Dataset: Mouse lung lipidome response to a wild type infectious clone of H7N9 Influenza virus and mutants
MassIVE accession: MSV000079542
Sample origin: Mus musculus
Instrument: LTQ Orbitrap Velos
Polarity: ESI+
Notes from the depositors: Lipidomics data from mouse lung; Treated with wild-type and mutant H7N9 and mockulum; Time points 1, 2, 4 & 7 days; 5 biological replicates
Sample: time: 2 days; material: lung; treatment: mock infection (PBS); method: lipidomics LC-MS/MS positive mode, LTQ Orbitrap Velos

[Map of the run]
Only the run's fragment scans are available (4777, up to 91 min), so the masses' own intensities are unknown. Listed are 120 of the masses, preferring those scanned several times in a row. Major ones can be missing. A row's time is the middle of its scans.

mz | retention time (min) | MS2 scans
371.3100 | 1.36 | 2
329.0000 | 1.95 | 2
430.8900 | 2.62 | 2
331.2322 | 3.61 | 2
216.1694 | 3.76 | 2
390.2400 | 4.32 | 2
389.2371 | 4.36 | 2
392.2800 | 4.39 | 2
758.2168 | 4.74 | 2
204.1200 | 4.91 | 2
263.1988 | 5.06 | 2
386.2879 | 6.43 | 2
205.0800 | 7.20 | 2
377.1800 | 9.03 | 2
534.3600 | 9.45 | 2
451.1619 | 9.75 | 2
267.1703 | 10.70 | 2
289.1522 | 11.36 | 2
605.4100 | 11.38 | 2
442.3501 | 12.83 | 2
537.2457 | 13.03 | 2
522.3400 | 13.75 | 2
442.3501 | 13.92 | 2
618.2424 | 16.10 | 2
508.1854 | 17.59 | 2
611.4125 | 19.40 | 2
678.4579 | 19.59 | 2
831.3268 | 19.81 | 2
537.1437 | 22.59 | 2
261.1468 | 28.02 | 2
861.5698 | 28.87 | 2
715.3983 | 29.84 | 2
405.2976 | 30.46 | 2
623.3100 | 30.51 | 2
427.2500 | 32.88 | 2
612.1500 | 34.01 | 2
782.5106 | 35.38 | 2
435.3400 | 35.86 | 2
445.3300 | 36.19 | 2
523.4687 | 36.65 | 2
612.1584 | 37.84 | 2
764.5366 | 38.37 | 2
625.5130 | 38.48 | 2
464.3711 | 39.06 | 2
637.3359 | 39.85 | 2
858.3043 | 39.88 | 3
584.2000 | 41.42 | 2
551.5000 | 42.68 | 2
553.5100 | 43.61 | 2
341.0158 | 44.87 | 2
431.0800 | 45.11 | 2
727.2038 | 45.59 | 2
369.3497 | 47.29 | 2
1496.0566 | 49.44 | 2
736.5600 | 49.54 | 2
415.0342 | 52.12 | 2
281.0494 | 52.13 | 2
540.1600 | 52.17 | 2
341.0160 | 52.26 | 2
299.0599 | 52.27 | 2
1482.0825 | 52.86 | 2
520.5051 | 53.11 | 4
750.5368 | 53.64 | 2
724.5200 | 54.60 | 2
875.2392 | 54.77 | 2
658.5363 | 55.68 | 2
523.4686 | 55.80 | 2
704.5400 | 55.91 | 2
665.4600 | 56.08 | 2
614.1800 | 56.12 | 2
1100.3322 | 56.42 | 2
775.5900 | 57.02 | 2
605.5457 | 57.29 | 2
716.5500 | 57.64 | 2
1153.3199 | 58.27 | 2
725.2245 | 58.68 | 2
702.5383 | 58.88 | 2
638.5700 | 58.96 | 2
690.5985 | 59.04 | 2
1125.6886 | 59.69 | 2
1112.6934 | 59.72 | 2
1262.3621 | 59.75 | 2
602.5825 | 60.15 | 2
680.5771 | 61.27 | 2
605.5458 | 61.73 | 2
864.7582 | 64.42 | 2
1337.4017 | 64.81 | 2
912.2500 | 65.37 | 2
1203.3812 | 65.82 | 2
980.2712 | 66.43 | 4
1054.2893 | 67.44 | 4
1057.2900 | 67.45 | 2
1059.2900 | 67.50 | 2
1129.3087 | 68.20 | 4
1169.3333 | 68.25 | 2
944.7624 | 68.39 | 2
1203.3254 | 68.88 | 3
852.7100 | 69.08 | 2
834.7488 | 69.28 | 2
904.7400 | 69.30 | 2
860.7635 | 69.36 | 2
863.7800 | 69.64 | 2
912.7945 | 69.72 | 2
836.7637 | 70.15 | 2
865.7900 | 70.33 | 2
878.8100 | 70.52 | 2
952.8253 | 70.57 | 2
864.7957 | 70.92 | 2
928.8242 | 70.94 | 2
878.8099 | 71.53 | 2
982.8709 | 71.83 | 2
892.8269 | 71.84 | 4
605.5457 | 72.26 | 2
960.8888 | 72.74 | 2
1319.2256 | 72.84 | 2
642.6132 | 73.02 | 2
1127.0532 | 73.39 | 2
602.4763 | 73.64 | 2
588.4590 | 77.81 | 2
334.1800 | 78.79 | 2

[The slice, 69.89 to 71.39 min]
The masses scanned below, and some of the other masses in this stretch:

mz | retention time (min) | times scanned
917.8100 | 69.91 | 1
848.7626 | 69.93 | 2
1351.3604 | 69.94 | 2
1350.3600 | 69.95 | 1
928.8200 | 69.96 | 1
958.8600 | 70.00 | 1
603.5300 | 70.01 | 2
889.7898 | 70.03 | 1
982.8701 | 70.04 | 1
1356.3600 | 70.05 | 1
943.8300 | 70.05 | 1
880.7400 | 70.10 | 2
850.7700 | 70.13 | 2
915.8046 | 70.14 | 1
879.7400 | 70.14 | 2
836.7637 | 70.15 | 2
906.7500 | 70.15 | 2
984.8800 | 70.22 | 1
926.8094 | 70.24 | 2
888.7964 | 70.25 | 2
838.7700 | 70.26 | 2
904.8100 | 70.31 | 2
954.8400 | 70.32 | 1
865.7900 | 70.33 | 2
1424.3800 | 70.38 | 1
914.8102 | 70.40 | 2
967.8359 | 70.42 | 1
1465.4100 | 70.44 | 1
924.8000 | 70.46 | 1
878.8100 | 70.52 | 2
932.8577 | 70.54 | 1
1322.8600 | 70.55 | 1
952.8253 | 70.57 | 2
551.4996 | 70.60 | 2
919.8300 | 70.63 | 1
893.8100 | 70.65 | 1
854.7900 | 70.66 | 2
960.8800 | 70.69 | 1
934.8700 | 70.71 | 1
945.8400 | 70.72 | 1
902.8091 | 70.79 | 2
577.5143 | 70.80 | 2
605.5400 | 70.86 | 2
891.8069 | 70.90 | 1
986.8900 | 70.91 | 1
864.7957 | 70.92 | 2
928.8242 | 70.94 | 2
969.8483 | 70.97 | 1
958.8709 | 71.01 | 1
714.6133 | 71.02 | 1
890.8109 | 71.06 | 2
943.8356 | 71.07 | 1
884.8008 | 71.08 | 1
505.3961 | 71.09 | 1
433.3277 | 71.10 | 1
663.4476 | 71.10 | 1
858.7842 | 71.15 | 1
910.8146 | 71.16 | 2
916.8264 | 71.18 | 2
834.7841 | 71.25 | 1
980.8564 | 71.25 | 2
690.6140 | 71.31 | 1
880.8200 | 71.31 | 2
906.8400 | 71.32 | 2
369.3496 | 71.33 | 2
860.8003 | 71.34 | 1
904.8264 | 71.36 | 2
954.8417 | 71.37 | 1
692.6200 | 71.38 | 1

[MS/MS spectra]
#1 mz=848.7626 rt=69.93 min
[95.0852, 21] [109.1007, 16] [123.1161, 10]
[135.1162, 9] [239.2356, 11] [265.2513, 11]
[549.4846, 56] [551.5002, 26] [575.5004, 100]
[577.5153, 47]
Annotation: triacylglycerol; TG 50:2; C53H98O6; [M+NH4]+. Sum composition; the individual chains are not resolved.
Annotated peaks: m/z 577.5153 C37H69O4+; m/z 575.5004 C37H67O4+; m/z 551.5002 C35H67O4+; m/z 549.4846 C35H65O4+; m/z 265.2513 C18H33O+; m/z 239.2356 C16H31O+; m/z 135.1162 C10H15+; m/z 123.1161 C9H15+; m/z 109.1007 C8H13+; m/z 95.0852 C7H11+

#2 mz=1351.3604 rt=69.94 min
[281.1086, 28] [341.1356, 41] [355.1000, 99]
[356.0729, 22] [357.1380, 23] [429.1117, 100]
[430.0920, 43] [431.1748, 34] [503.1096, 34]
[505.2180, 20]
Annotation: Likely siloxane background ion. This scan alone may not settle the call. (p = 0.93)

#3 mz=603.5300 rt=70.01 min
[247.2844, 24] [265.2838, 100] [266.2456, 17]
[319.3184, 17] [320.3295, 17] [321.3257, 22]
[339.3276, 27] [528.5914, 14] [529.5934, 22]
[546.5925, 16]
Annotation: Tentative composition C39H71O4+. Some main peaks are unassigned, so the spectrum may be mixed.

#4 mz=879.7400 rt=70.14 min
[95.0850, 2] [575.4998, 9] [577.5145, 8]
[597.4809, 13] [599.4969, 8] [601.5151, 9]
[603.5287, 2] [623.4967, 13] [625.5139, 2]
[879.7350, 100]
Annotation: Likely formula C55H100O6 ([M+Na]+, ion C55H100NaO6+). (p = 0.98). Class: Glycerolipids.
Annotated peaks: m/z 879.7350 precursor; m/z 623.4967 C39H68NaO4+; m/z 603.5287 C37H72NaO4+; m/z 599.4969 C37H68NaO4+; m/z 597.4809 C37H66NaO4+; m/z 95.0850 C7H11+

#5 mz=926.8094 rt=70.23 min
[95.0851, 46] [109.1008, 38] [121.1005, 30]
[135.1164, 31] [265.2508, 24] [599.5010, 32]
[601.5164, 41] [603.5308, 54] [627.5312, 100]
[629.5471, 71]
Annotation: [M+NH4]+ of TG 56:5, C59H104O6 (rule-based lipid annotation). Sum composition; the individual chains are not resolved.
Annotated peaks: m/z 629.5471 C41H73O4+; m/z 627.5312 C41H71O4+; m/z 603.5308 C39H71O4+; m/z 601.5164 C39H69O4+; m/z 599.5010 C39H67O4+; m/z 265.2508 C18H33O+; m/z 135.1164 C10H15+; m/z 121.1005 C9H13+; m/z 109.1008 C8H13+; m/z 95.0851 C7H11+

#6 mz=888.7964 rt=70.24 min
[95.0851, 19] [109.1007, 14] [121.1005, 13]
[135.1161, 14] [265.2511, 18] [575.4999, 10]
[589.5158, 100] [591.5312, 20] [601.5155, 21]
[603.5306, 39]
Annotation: [M+NH4]+ of TG 53:3, C56H102O6 (rule-based lipid annotation).
Annotated peaks: m/z 603.5306 C39H71O4+; m/z 601.5155 C39H69O4+; m/z 591.5312 C38H71O4+; m/z 589.5158 C38H69O4+; m/z 575.4999 C37H67O4+; m/z 265.2511 C18H33O+; m/z 135.1161 C10H15+; m/z 121.1005 C9H13+; m/z 109.1007 C8H13+; m/z 95.0851 C7H11+

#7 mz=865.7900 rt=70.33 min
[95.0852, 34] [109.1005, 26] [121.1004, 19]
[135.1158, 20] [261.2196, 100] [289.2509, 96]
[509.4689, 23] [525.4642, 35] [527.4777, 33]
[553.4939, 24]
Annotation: Composition C53H105N2O6+; not identified further. Another ion of the same compound would help confirm this. (p = 0.93).
Annotated peaks: m/z 289.2509 C20H33O+; m/z 261.2196 C18H29O+; m/z 135.1158 C10H15+; m/z 121.1004 C9H13+; m/z 109.1005 C8H13+; m/z 95.0852 C7H11+

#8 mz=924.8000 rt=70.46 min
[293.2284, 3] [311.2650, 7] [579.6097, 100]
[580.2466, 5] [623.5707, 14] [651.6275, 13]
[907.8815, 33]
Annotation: Tentative composition C59H106NO6+.

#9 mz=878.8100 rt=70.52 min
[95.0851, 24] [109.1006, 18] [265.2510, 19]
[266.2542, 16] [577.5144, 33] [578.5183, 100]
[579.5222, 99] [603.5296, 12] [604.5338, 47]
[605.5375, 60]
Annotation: Composition C55H108NO6+; not identified further. This scan alone may not settle the call.

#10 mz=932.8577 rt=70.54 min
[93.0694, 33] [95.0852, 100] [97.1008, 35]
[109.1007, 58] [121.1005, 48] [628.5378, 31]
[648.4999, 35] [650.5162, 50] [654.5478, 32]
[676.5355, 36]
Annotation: Likely formula C59H110O6 ([M+NH4]+, ion C59H114NO6+). (p = 0.94). Class: Glycerolipids.
Annotated peaks: m/z 121.1005 C9H13+; m/z 109.1007 C8H13+; m/z 97.1008 C7H13+; m/z 95.0852 C7H11+; m/z 93.0694 C7H9+

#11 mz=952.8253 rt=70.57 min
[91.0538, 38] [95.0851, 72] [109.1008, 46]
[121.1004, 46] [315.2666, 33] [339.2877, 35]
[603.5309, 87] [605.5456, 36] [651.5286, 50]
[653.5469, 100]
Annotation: triacylglycerol; TG 58:6; C61H106O6; [M+NH4]+.
Annotated peaks: m/z 653.5469 C43H73O4+; m/z 651.5286 C43H71O4+; m/z 605.5456 C39H73O4+; m/z 603.5309 C39H71O4+; m/z 339.2877 C21H39O3+; m/z 315.2666 C22H35O+; m/z 121.1004 C9H13+; m/z 109.1008 C8H13+; m/z 95.0851 C7H11+; m/z 91.0538 C7H7+

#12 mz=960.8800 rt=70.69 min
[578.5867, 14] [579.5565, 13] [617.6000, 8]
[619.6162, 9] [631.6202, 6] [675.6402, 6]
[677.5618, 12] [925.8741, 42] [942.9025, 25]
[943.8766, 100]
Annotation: Tentative composition C61H116NO6+. The selected precursor is its M+2 isotope peak.

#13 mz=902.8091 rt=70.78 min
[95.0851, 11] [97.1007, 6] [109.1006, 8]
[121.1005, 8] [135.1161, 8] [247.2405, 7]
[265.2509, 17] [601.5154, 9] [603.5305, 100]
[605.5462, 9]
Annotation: [M+NH4]+ of TG 54:3, C57H104O6 (rule-based lipid annotation).
Annotated peaks: m/z 605.5462 C39H73O4+; m/z 603.5305 C39H71O4+; m/z 601.5154 C39H69O4+; m/z 265.2509 C18H33O+; m/z 247.2405 C18H31+; m/z 135.1161 C10H15+; m/z 121.1005 C9H13+; m/z 109.1006 C8H13+; m/z 97.1007 C7H13+; m/z 95.0851 C7H11+

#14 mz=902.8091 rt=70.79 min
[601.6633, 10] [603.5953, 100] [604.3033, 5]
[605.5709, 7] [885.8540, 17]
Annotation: Tentative composition C57H108NO6+. This scan alone may not settle the call.

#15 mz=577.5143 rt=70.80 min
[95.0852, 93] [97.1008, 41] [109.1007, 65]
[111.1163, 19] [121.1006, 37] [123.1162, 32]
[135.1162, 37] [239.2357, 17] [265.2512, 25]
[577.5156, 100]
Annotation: Composition C37H69O4+; not identified further. (p = 1.00). Class: Glycerolipids.
Annotated peaks: m/z 577.5156 precursor; m/z 265.2512 C18H33O+; m/z 239.2357 C16H31O+; m/z 135.1162 C10H15+; m/z 123.1162 C9H15+; m/z 121.1006 C9H13+; m/z 111.1163 C8H15+; m/z 109.1007 C8H13+; m/z 97.1008 C7H13+; m/z 95.0852 C7H11+

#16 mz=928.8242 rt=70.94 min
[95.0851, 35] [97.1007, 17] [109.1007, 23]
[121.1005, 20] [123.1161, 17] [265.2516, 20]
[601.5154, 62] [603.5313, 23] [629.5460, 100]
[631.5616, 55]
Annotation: triacylglycerol; TG 56:4; C59H106O6; [M+NH4]+.
Annotated peaks: m/z 631.5616 C41H75O4+; m/z 629.5460 C41H73O4+; m/z 603.5313 C39H71O4+; m/z 601.5154 C39H69O4+; m/z 265.2516 C18H33O+; m/z 123.1161 C9H15+; m/z 121.1005 C9H13+; m/z 109.1007 C8H13+; m/z 97.1007 C7H13+; m/z 95.0851 C7H11+

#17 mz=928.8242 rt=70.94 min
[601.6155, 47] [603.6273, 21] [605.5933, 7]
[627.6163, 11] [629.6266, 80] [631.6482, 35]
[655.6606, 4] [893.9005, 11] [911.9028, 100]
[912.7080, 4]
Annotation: Tentative composition C59H110NO6+.

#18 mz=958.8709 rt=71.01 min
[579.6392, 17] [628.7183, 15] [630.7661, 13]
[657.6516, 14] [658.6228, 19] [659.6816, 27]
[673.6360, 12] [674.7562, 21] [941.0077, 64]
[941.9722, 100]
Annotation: Tentative composition C61H116NO6+.

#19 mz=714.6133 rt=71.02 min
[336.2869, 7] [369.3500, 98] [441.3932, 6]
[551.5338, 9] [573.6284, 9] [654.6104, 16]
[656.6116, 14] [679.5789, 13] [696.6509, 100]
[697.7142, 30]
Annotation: CE 22:6, C49H76O2, [M+NH4]+; cholesteryl ester by its class-specific fragments.
Annotated peaks: m/z 679.5789 C49H75O+; m/z 656.6116 C47H78N+; m/z 369.3500 C27H45+; m/z 336.2869 C21H38NO2+

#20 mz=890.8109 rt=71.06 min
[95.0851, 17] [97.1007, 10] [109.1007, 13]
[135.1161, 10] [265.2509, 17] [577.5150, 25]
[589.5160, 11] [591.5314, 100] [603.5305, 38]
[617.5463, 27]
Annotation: Lipid: TG 53:2 (C56H104O6, [M+NH4]+).
Annotated peaks: m/z 617.5463 C40H73O4+; m/z 603.5305 C39H71O4+; m/z 591.5314 C38H71O4+; m/z 589.5160 C38H69O4+; m/z 577.5150 C37H69O4+; m/z 265.2509 C18H33O+; m/z 135.1161 C10H15+; m/z 109.1007 C8H13+; m/z 97.1007 C7H13+; m/z 95.0851 C7H11+

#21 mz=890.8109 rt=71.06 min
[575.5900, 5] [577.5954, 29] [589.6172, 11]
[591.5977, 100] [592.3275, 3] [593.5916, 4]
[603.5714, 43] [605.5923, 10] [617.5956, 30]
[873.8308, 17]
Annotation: Tentative composition C56H108NO6+. This scan alone may not settle the call.

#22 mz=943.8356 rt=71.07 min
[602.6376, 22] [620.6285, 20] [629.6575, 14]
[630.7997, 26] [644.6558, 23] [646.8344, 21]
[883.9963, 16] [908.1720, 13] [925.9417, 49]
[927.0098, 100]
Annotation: Tentative composition C59H111N2O6+. Another ion of the same compound would help confirm this.

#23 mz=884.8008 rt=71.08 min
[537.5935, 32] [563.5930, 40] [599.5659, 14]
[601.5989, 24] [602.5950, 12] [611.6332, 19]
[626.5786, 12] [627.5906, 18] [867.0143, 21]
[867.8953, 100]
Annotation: Tentative composition C57H106NO5+. This scan alone may not settle the call.

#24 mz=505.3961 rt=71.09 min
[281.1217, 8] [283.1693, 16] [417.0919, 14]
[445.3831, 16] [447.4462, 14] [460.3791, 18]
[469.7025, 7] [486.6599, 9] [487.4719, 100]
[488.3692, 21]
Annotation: Tentative composition C30H53N2O4+.

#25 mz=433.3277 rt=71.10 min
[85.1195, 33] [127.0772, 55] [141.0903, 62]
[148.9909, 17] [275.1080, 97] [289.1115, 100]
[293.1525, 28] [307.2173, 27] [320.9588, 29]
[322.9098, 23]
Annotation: Tentative composition C27H45O4+. Some main peaks are unassigned, so the spectrum may be mixed.

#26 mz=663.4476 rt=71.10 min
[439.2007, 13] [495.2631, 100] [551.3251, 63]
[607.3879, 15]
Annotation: Likely Tris(2,4-di-tert-butylphenyl)phosphate, CC(C)(C)c1ccc(OP(=O)(Oc2ccc(C(C)(C)C)cc2C(C)(C)C)Oc2ccc(C(C)(C)C)cc2C(C)(C)C)c(C(C)(C)C)c1 (C42H63O4P, [M+H]+). (p = 0.80). Class: Organic phosphoric acids and derivatives.
Candidates for C42H63O4P [M+H]+, with the chance of each: Tris(2,4-di-tert-butylphenyl)phosphate, CC(C)(C)c1ccc(OP(=O)(Oc2ccc(C(C)(C)C)cc2C(C)(C)C)Oc2ccc(C(C)(C)C)cc2C(C)(C)C)c(C(C)(C)C)c1 (0.80); tris(3,5-ditert-butylphenyl) phosphate, CC(C)(C)c1cc(OP(=O)(Oc2cc(C(C)(C)C)cc(C(C)(C)C)c2)Oc2cc(C(C)(C)C)cc(C(C)(C)C)c2)cc(C(C)(C)C)c1 (0.04); not listed (0.16)
Annotated peaks: m/z 607.3879 C38H56O4P+; m/z 551.3251 C34H48O4P+; m/z 495.2631 C30H40O4P+; m/z 439.2007 C26H32O4P+

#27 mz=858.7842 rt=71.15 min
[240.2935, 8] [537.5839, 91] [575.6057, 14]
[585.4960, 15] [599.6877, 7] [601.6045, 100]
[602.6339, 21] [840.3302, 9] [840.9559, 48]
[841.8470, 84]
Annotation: Tentative composition C55H104NO5+. This scan alone may not settle the call.

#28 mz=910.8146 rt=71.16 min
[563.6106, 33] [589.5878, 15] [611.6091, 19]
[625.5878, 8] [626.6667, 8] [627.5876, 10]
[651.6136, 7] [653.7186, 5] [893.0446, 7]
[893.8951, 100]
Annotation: Tentative composition C59H108NO5+. This scan alone may not settle the call.

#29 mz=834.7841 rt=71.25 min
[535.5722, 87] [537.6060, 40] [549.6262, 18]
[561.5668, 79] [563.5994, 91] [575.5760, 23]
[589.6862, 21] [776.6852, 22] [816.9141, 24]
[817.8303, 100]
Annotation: Tentative composition C53H104NO5+.

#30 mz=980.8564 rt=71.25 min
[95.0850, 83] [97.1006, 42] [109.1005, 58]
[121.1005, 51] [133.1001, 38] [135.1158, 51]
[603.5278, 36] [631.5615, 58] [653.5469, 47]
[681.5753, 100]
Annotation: Composition C63H114NO6+; not identified further. (p = 1.00). Class: Glycerolipids.
Annotated peaks: m/z 681.5753 C45H77O4+; m/z 653.5469 C43H73O4+; m/z 631.5615 C41H75O4+; m/z 135.1158 C10H15+; m/z 133.1001 C10H13+; m/z 121.1005 C9H13+; m/z 109.1005 C8H13+; m/z 97.1006 C7H13+; m/z 95.0850 C7H11+

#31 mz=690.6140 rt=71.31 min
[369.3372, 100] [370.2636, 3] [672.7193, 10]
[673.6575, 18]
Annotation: Tentative composition C47H80NO2+. (p = 0.83). Class: Steroids and steroid derivatives. This scan alone may not settle the call.
Annotated peaks: m/z 369.3372 C26H43N+•

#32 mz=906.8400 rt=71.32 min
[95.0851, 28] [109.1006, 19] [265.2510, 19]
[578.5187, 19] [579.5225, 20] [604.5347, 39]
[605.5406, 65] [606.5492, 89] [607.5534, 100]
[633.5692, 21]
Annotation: Small ions: 109.1006 C8H13+, 95.0851 C7H11+.

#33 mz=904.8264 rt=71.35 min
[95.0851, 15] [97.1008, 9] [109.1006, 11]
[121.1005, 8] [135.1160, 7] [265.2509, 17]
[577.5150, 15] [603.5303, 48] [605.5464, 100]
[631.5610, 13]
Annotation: Lipid: TG 54:2 (C57H106O6, [M+NH4]+).
Annotated peaks: m/z 631.5610 C41H75O4+; m/z 605.5464 C39H73O4+; m/z 603.5303 C39H71O4+; m/z 577.5150 C37H69O4+; m/z 265.2509 C18H33O+; m/z 135.1160 C10H15+; m/z 121.1005 C9H13+; m/z 109.1006 C8H13+; m/z 97.1008 C7H13+; m/z 95.0851 C7H11+

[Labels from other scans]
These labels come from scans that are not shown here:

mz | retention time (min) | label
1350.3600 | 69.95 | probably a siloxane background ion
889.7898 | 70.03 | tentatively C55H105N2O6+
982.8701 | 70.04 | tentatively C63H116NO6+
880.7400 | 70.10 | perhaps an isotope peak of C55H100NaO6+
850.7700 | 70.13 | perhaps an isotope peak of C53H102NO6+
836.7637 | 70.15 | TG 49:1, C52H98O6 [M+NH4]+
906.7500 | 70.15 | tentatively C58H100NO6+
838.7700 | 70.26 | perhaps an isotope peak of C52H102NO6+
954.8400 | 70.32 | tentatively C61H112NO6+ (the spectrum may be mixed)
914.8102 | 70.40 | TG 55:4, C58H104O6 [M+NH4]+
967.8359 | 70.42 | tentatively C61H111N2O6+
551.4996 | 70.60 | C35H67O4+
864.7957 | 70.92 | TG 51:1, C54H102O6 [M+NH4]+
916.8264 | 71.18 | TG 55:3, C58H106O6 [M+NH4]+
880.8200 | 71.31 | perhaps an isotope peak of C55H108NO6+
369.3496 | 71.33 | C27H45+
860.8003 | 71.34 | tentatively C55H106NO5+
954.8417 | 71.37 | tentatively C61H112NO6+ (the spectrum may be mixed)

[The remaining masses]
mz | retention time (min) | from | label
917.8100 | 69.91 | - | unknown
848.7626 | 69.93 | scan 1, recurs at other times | TG 50:2, C53H98O6 [M+NH4]+ (perhaps background, or a peak's tail)
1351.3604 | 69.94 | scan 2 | probably a siloxane background ion
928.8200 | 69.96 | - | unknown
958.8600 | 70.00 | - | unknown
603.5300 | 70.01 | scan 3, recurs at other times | tentatively C39H71O4+ (the spectrum may be mixed) (perhaps background, or a peak's tail)
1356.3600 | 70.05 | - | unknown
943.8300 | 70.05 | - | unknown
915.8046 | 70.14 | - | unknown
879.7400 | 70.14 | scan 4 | probably C55H100O6 [M+Na]+
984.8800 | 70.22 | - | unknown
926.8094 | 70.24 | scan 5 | TG 56:5, C59H104O6 [M+NH4]+
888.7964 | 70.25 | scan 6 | TG 53:3, C56H102O6 [M+NH4]+
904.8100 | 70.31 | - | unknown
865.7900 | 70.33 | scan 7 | probably C53H105N2O6+
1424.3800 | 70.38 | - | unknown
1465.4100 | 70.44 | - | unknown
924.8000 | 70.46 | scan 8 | tentatively C59H106NO6+
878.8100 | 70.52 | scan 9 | probably C55H108NO6+
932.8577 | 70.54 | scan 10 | probably C59H110O6 [M+NH4]+
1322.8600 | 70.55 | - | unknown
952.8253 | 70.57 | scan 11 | TG 58:6, C61H106O6 [M+NH4]+
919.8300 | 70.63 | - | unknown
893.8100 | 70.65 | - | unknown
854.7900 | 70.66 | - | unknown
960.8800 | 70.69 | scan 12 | perhaps an isotope peak of C61H116NO6+
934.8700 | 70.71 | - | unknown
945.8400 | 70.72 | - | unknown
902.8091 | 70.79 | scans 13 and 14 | TG 54:3, C57H104O6 [M+NH4]+
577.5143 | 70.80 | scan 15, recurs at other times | C37H69O4+ (perhaps background, or a peak's tail)
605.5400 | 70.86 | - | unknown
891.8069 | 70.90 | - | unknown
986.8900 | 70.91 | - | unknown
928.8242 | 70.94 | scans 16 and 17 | TG 56:4, C59H106O6 [M+NH4]+
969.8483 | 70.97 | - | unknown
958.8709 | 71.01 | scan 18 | tentatively C61H116NO6+
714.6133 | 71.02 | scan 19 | CE 22:6, C49H76O2 [M+NH4]+
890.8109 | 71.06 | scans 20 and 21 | TG 53:2, C56H104O6 [M+NH4]+
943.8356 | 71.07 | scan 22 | tentatively C59H111N2O6+
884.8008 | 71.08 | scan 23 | tentatively C57H106NO5+
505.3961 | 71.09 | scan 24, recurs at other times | tentatively C30H53N2O4+ (perhaps background, or a peak's tail)
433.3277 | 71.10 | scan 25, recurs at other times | tentatively C27H45O4+ (the spectrum may be mixed) (perhaps background, or a peak's tail)
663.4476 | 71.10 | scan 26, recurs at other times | likely Tris(2,4-di-tert-butylphenyl)phosphate, C42H63O4P [M+H]+, usually a lab contaminant (perhaps background, or a peak's tail)
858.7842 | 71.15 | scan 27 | tentatively C55H104NO5+
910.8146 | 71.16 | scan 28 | tentatively C59H108NO5+
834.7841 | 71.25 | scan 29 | tentatively C53H104NO5+
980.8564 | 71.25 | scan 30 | C63H114NO6+
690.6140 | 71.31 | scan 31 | tentatively C47H80NO2+
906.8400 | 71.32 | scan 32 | unknown
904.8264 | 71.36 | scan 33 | TG 54:2, C57H106O6 [M+NH4]+
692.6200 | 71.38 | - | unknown